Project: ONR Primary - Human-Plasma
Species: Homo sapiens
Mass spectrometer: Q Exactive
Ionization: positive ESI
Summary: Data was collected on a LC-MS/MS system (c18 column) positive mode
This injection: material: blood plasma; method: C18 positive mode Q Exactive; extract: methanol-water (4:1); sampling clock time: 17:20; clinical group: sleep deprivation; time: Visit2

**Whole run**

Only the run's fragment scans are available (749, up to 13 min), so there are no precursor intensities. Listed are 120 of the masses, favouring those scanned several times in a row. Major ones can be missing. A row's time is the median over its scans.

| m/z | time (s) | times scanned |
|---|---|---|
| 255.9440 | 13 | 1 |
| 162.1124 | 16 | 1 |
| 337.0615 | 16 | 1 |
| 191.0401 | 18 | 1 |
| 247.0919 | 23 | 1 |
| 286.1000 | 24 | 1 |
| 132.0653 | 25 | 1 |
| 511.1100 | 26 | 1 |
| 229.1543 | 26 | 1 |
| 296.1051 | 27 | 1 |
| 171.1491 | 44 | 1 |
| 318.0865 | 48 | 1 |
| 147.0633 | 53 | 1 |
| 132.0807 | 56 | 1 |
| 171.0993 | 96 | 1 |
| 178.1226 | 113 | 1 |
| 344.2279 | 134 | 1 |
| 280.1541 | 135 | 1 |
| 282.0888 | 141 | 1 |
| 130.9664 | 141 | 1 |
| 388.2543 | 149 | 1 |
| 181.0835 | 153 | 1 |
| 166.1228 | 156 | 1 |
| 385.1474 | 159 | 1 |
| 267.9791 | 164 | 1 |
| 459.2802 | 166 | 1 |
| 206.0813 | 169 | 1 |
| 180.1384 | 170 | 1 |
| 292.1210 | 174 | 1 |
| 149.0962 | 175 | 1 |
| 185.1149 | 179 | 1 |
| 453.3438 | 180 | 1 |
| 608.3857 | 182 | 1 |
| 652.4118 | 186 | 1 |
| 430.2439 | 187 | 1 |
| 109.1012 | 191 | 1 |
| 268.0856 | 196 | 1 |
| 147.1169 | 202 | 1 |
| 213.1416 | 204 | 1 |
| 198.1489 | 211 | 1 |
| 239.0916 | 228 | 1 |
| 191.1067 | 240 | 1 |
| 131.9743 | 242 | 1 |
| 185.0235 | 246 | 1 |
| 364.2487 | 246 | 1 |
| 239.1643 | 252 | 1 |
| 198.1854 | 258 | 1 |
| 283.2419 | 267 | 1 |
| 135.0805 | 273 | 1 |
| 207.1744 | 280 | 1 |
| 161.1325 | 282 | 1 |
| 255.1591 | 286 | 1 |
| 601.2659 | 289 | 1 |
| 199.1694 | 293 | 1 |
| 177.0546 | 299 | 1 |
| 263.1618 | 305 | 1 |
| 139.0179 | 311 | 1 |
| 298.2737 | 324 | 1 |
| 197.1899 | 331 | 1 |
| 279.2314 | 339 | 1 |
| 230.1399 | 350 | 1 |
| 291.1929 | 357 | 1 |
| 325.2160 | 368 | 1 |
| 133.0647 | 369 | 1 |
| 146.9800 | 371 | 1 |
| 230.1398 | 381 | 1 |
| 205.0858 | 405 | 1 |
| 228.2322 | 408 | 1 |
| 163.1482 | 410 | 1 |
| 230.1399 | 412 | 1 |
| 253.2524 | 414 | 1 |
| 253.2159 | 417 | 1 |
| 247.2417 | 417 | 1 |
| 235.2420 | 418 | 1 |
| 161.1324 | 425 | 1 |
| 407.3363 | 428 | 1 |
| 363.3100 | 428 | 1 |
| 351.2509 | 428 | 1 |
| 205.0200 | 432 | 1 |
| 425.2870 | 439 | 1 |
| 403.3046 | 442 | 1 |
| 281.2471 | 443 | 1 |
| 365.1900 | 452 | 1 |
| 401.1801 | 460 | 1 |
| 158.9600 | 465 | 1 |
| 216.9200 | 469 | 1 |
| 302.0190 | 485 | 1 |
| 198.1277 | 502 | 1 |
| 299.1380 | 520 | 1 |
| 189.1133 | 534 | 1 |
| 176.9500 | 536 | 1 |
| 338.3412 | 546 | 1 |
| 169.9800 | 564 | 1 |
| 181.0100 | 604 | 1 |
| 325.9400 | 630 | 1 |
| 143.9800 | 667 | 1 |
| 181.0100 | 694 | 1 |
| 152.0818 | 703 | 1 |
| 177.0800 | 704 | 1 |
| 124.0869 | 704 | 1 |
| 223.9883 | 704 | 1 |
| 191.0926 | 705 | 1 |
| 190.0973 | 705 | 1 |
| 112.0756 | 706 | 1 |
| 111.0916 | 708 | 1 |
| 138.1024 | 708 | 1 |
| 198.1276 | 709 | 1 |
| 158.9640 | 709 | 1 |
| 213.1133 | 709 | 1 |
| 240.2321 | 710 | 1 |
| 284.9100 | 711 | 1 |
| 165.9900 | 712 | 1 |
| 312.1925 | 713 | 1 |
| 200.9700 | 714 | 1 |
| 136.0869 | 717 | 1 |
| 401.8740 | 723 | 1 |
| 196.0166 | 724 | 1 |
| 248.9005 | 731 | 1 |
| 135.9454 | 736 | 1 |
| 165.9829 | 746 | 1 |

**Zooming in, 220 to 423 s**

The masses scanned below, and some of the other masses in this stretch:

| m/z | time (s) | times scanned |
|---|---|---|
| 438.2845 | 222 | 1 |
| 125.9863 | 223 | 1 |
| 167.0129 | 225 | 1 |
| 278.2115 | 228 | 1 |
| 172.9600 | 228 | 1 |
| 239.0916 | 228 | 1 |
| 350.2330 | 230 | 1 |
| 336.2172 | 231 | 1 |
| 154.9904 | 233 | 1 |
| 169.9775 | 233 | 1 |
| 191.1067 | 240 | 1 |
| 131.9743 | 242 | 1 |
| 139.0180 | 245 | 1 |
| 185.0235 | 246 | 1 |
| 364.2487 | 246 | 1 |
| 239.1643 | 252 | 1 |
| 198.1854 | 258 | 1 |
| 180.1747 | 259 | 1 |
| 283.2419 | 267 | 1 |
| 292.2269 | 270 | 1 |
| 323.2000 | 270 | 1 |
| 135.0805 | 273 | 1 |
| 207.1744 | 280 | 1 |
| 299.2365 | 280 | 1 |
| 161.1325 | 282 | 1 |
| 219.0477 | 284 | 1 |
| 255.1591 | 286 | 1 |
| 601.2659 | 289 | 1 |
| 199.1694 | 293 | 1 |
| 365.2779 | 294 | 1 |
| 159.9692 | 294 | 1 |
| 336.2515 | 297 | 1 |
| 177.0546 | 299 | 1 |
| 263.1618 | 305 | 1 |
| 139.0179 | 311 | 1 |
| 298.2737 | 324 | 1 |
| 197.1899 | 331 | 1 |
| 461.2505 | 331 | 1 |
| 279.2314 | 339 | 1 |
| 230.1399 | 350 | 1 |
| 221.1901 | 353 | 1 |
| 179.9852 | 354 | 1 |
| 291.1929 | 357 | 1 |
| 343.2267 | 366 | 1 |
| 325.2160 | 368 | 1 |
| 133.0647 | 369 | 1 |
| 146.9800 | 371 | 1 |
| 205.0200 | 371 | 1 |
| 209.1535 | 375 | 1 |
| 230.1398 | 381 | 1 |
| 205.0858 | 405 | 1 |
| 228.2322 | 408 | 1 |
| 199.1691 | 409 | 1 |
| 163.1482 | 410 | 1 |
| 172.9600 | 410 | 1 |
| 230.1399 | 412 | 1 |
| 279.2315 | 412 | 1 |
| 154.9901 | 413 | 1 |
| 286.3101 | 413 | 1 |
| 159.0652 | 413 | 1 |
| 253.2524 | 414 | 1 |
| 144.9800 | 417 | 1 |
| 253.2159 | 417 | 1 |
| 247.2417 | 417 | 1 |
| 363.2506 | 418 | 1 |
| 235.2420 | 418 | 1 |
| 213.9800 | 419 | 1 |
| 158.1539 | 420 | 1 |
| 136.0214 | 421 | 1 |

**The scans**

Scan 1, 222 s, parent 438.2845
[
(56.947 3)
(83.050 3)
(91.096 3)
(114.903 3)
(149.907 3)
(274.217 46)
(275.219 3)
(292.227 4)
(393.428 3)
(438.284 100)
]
Best ion formula, uncertain: C24H40NO6+. (p = 0.57).
Fragment ions: 83.050 C5H7O+; 274.217 C18H28NO+; 292.227 C18H30NO2+; 438.284 precursor

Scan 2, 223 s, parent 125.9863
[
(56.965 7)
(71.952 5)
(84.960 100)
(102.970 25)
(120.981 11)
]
Reads as calcium adduct ion (CaC3H4NO2+). (p = 0.65)

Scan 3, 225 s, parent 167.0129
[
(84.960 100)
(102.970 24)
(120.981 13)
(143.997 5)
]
Likely inorganic or metal-containing ion. (p = 0.80)

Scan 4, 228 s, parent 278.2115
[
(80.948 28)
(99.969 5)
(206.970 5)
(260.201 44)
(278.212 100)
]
Likely formula C17H27NO2 ([M+H]+, ion C17H28NO2+). (p = 0.75).
Fragment ions: 260.201 C17H26NO+ (loss of H2O); 278.212 precursor
Structure candidates for C17H27NO2 [M+H]+, most likely first: CC1CC(O)C23CC4CN(C)CCC4C2C(=O)CC3C1: 7%; CC1CC2CC(=O)C3CCCN4CCCCC23C4(O)C1: 3%; something else: 90%

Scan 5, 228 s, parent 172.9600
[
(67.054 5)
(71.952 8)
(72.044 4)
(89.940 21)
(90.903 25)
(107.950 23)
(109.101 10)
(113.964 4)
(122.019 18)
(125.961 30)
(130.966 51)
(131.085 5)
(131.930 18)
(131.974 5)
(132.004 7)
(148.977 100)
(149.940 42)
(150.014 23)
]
Likely inorganic or metal-containing ion. (p = 0.80)

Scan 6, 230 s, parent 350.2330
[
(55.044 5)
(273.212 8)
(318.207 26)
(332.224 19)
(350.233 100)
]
Best ion formula, uncertain: C20H32NO4+.

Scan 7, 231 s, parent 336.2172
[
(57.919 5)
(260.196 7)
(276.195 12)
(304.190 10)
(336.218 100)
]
Best ion formula, uncertain: C19H30NO4+. (p = 0.90).
Fragment ions: 276.195 C17H26NO2+ (loss of C2H4O2); 304.190 C18H26NO3+ (loss of CH4O); 336.218 precursor
Structure candidates for C19H29NO4 [M+H]+, most likely first: 4-[(11-methoxy-11-oxoundecyl)amino]benzoic acid, COC(=O)CCCCCCCCCCNc1ccc(C(=O)O)cc1: 22%; C=C(CCOC(C)=O)C(=O)NCC1(OC)C2CC3CC(C2)CC1C3: 11%; COC12CC3CC(C)CC4(O1)N1CCCC2(OC(C)=O)C34CCC1 (in silico): 3%; something else: 64%

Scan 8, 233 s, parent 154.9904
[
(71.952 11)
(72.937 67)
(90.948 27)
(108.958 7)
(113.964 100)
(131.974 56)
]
Likely inorganic or metal-containing ion. (p = 0.80)

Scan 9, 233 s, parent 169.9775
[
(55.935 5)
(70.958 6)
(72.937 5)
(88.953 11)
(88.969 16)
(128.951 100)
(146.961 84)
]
Likely inorganic or metal-containing ion. (p = 0.80)

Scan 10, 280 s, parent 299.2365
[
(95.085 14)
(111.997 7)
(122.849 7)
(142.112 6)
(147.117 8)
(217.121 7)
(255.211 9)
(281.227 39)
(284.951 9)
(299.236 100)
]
Composition C21H31O+; not identified further. (p = 0.98).
Fragment ions: 95.085 C7H11+; 147.117 C11H15+; 255.211 C19H27+ (loss of C2H4O); 281.227 C21H29+ (loss of H2O); 299.236 precursor
Structure candidates for C21H30O [M+H]+, most likely first: CC(=O)C1CCC2C3CC=C4C=CCCC4(C)C3CCC12C: 11%; CC1=CC2=CCC3C4CCC(=O)C4(C)CCC3(C)C2(C)CC1: 5%; CCC1CCC2C3=CC=C4CC5OC5CC4(C)C3CCC12C: 4%; something else: 80%

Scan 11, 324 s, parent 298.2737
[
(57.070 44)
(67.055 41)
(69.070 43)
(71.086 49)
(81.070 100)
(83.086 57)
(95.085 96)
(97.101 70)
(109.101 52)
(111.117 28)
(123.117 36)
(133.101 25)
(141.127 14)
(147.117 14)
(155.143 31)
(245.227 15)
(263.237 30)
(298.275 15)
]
Composition C18H36NO2+; not identified further. (p = 1.00).
Fragment ions: 57.070 C4H9+; 67.055 C5H7+; 69.070 C5H9+; 71.086 C5H11+; 81.070 C6H9+; 83.086 C6H11+; 95.085 C7H11+; 97.101 C7H13+; 109.101 C8H13+; 111.117 C8H15+; 123.117 C9H15+; 133.101 C10H13+; 141.127 C9H17O+; 147.117 C11H15+; 155.143 C10H19O+; 245.227 C18H29+ (loss of 2 H2O + NH3); 263.237 C18H31O+ (loss of H2O + NH3); 298.275 precursor

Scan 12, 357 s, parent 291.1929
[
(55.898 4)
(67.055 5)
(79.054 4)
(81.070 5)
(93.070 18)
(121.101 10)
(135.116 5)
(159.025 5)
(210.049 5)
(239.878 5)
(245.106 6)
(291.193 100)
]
Composition C16H28NaO3+; not identified further. This ion alone may not settle the call. (p = 0.95).
Fragment ions: 67.055 C5H7+; 79.054 C6H7+; 81.070 C6H9+; 93.070 C7H9+; 121.101 C9H13+; 135.116 C10H15+; 291.193 precursor

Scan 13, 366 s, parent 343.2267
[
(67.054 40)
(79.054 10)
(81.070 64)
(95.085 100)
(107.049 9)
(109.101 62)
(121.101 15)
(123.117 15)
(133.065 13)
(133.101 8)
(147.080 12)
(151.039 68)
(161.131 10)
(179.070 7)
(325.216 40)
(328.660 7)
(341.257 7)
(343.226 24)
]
Composition C22H31O3+; not identified further. (p = 1.00).
Fragment ions: 67.054 C5H7+; 79.054 C6H7+; 81.070 C6H9+; 95.085 C7H11+; 107.049 C7H7O+; 109.101 C8H13+; 121.101 C9H13+; 123.117 C9H15+; 133.065 C9H9O+; 133.101 C10H13+; 147.080 C10H11O+; 151.039 C8H7O3+; 179.070 C10H11O3+; 325.216 C22H29O2+ (loss of H2O); 343.226 precursor

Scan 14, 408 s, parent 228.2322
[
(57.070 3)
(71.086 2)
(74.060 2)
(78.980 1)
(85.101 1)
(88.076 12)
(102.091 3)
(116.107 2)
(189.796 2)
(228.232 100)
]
[M+H]+ of C14H29NO: Tetradecanamide, CCCCCCCCCCCCCC(N)=O, or an isomer much like it. (p = 0.90). Class: Fatty Acyls.
Fragment ions: 57.070 C4H9+; 71.086 C5H11+; 74.060 C3H8NO+; 85.101 C6H13+; 88.076 C4H10NO+; 102.091 C5H12NO+; 116.107 C6H14NO+; 228.232 precursor

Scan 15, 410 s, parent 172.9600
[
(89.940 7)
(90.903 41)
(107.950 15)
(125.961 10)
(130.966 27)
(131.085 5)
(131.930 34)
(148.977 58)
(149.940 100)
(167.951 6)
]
Likely inorganic or metal-containing ion. (p = 0.80)

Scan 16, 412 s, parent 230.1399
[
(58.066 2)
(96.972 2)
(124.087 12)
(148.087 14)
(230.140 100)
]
Best ion formula, uncertain: C12H16N5+. (p = 0.83).
Fragment ions: 58.066 C3H8N+; 124.087 C6H10N3+; 148.087 C8H10N3+ (loss of C4H6N2); 230.140 precursor

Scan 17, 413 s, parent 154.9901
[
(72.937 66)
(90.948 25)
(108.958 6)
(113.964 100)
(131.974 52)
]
Likely inorganic or metal-containing ion. (p = 0.80)

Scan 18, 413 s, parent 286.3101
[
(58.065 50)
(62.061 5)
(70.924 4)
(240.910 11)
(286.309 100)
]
Composition C18H40NO+; not identified further. (p = 0.99).
Fragment ions: 58.065 C3H8N+; 62.061 C2H8NO+; 286.309 precursor

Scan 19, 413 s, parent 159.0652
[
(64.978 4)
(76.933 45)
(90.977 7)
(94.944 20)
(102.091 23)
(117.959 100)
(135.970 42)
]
Likely inorganic or metal-containing ion. (p = 0.80)

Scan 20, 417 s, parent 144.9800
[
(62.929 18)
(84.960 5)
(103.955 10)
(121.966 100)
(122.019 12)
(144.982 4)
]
Likely inorganic or metal-containing ion. (p = 0.80)

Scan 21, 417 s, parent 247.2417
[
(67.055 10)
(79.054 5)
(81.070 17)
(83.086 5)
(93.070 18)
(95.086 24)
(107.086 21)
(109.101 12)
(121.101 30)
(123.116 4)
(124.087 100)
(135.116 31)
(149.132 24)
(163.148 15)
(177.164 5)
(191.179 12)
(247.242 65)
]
Composition C18H31+; not identified further. (p = 1.00).
Fragment ions: 67.055 C5H7+; 79.054 C6H7+; 81.070 C6H9+; 83.086 C6H11+; 93.070 C7H9+; 95.086 C7H11+; 107.086 C8H11+; 109.101 C8H13+; 121.101 C9H13+; 123.116 C9H15+; 135.116 C10H15+; 149.132 C11H17+ (loss of C7H14); 163.148 C12H19+ (loss of C6H12); 177.164 C13H21+ (loss of C5H10); 191.179 C14H23+ (loss of C4H8); 247.242 precursor
Structure candidates, most likely first: octadeca-7,9,12-trien-6-ol, CCCCCC=CCC=CC=CC(O)CCCCC as [M+H-H2O]+: 16%; octadeca-9,12,15-trien-8-ol, CCC=CCC=CCC=CC(O)CCCCCCC as [M+H-H2O]+: 8%; octadeca-3,6,9,12-tetraene, CCC=CCC=CCC=CCC=CCCCCC as [M+H]+: 6%; something else: 70%

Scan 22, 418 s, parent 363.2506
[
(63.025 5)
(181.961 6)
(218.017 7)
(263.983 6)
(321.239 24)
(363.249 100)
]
Best ion formula, uncertain: C20H36NaO4+. (p = 0.78).
Fragment ions: 321.239 C18H34NaO3+ (loss of C2H2O); 363.249 precursor
Structure candidates for C20H36O4 [M+Na]+, most likely first: Bis(2-ethylhexyl), CCCCC(CC)COC(=O)C=CC(=O)OCC(CC)CCCC: 10%; something else: 90%

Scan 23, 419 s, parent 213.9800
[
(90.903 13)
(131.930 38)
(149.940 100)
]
Likely inorganic or metal-containing ion. (p = 0.80)

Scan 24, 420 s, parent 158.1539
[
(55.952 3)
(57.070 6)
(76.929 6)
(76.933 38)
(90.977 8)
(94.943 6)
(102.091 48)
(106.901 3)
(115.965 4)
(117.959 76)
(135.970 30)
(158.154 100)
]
Likely formula C9H19NO ([M+H]+, ion C9H20NO+).

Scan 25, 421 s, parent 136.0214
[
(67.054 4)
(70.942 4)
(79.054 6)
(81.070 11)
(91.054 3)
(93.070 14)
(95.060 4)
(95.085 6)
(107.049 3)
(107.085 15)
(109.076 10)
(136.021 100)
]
Best ion formula, uncertain: C7H6NS+.

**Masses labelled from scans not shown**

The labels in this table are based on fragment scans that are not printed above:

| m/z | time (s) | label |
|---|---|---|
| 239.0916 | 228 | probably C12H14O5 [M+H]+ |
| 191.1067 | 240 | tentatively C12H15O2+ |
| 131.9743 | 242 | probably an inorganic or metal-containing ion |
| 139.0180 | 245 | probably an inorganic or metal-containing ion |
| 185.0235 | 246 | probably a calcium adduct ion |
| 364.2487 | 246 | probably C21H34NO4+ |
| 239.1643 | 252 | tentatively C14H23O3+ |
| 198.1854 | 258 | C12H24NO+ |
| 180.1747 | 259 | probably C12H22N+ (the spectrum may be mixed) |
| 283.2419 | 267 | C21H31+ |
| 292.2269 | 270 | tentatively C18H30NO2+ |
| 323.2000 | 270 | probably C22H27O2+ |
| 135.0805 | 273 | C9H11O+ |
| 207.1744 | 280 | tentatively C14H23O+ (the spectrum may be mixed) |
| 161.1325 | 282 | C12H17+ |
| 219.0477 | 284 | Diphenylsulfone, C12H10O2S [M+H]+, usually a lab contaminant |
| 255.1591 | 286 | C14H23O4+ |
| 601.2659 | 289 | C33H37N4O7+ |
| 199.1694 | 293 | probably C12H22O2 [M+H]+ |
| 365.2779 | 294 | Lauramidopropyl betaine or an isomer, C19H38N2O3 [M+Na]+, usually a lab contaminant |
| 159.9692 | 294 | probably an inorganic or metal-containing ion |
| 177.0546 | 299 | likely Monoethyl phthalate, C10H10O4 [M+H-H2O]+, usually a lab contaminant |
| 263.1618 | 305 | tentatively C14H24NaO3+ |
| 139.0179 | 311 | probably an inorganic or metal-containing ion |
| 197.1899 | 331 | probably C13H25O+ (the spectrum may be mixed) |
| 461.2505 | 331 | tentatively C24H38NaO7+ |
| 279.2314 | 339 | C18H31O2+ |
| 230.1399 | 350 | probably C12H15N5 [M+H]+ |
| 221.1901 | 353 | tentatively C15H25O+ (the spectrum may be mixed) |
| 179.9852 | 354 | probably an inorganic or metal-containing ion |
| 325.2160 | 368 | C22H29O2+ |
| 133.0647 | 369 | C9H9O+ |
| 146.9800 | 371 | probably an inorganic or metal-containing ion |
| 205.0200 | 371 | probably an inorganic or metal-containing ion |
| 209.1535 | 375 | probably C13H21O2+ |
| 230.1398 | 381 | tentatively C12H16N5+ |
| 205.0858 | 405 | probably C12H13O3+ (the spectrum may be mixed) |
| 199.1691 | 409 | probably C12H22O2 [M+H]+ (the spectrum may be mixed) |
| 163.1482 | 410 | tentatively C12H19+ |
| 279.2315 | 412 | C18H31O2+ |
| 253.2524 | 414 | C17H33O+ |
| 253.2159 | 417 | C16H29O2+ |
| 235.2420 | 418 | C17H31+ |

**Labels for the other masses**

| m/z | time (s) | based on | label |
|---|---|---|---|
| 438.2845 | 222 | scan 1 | tentatively C24H40NO6+ |
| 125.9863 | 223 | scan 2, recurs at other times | probably a calcium adduct ion (perhaps background, or a peak's tail) |
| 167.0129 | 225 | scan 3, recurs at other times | probably an inorganic or metal-containing ion (perhaps background, or a peak's tail) |
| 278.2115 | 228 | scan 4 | probably C17H27NO2 [M+H]+ |
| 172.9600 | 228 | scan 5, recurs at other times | probably an inorganic or metal-containing ion (perhaps background, or a peak's tail) |
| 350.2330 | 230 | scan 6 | tentatively C20H32NO4+ |
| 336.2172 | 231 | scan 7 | tentatively C19H30NO4+ |
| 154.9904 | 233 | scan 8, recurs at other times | probably an inorganic or metal-containing ion (perhaps background, or a peak's tail) |
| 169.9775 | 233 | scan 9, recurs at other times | probably an inorganic or metal-containing ion (perhaps background, or a peak's tail) |
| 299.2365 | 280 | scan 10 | C21H31O+ |
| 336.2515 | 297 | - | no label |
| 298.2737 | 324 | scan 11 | C18H36NO2+ |
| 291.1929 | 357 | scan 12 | probably C16H28NaO3+ |
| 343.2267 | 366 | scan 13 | C22H31O3+ |
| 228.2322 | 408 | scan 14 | Tetradecanamide or an isomer, C14H29NO [M+H]+, usually a lab contaminant |
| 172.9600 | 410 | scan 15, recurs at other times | probably an inorganic or metal-containing ion (perhaps background, or a peak's tail) |
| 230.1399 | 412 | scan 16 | tentatively C12H16N5+ |
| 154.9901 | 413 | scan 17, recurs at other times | probably an inorganic or metal-containing ion (perhaps background, or a peak's tail) |
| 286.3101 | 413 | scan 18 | C18H40NO+ |
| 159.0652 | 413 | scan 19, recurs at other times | probably an inorganic or metal-containing ion (perhaps background, or a peak's tail) |
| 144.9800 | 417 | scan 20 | probably an inorganic or metal-containing ion |
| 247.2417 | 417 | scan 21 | C18H31+ |
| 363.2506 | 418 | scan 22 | tentatively C20H36NaO4+ |
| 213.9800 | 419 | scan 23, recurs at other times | probably an inorganic or metal-containing ion (perhaps background, or a peak's tail) |
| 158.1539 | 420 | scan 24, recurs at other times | probably C9H19NO [M+H]+ (perhaps background, or a peak's tail) |
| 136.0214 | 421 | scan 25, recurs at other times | tentatively C7H6NS+ (perhaps background, or a peak's tail) |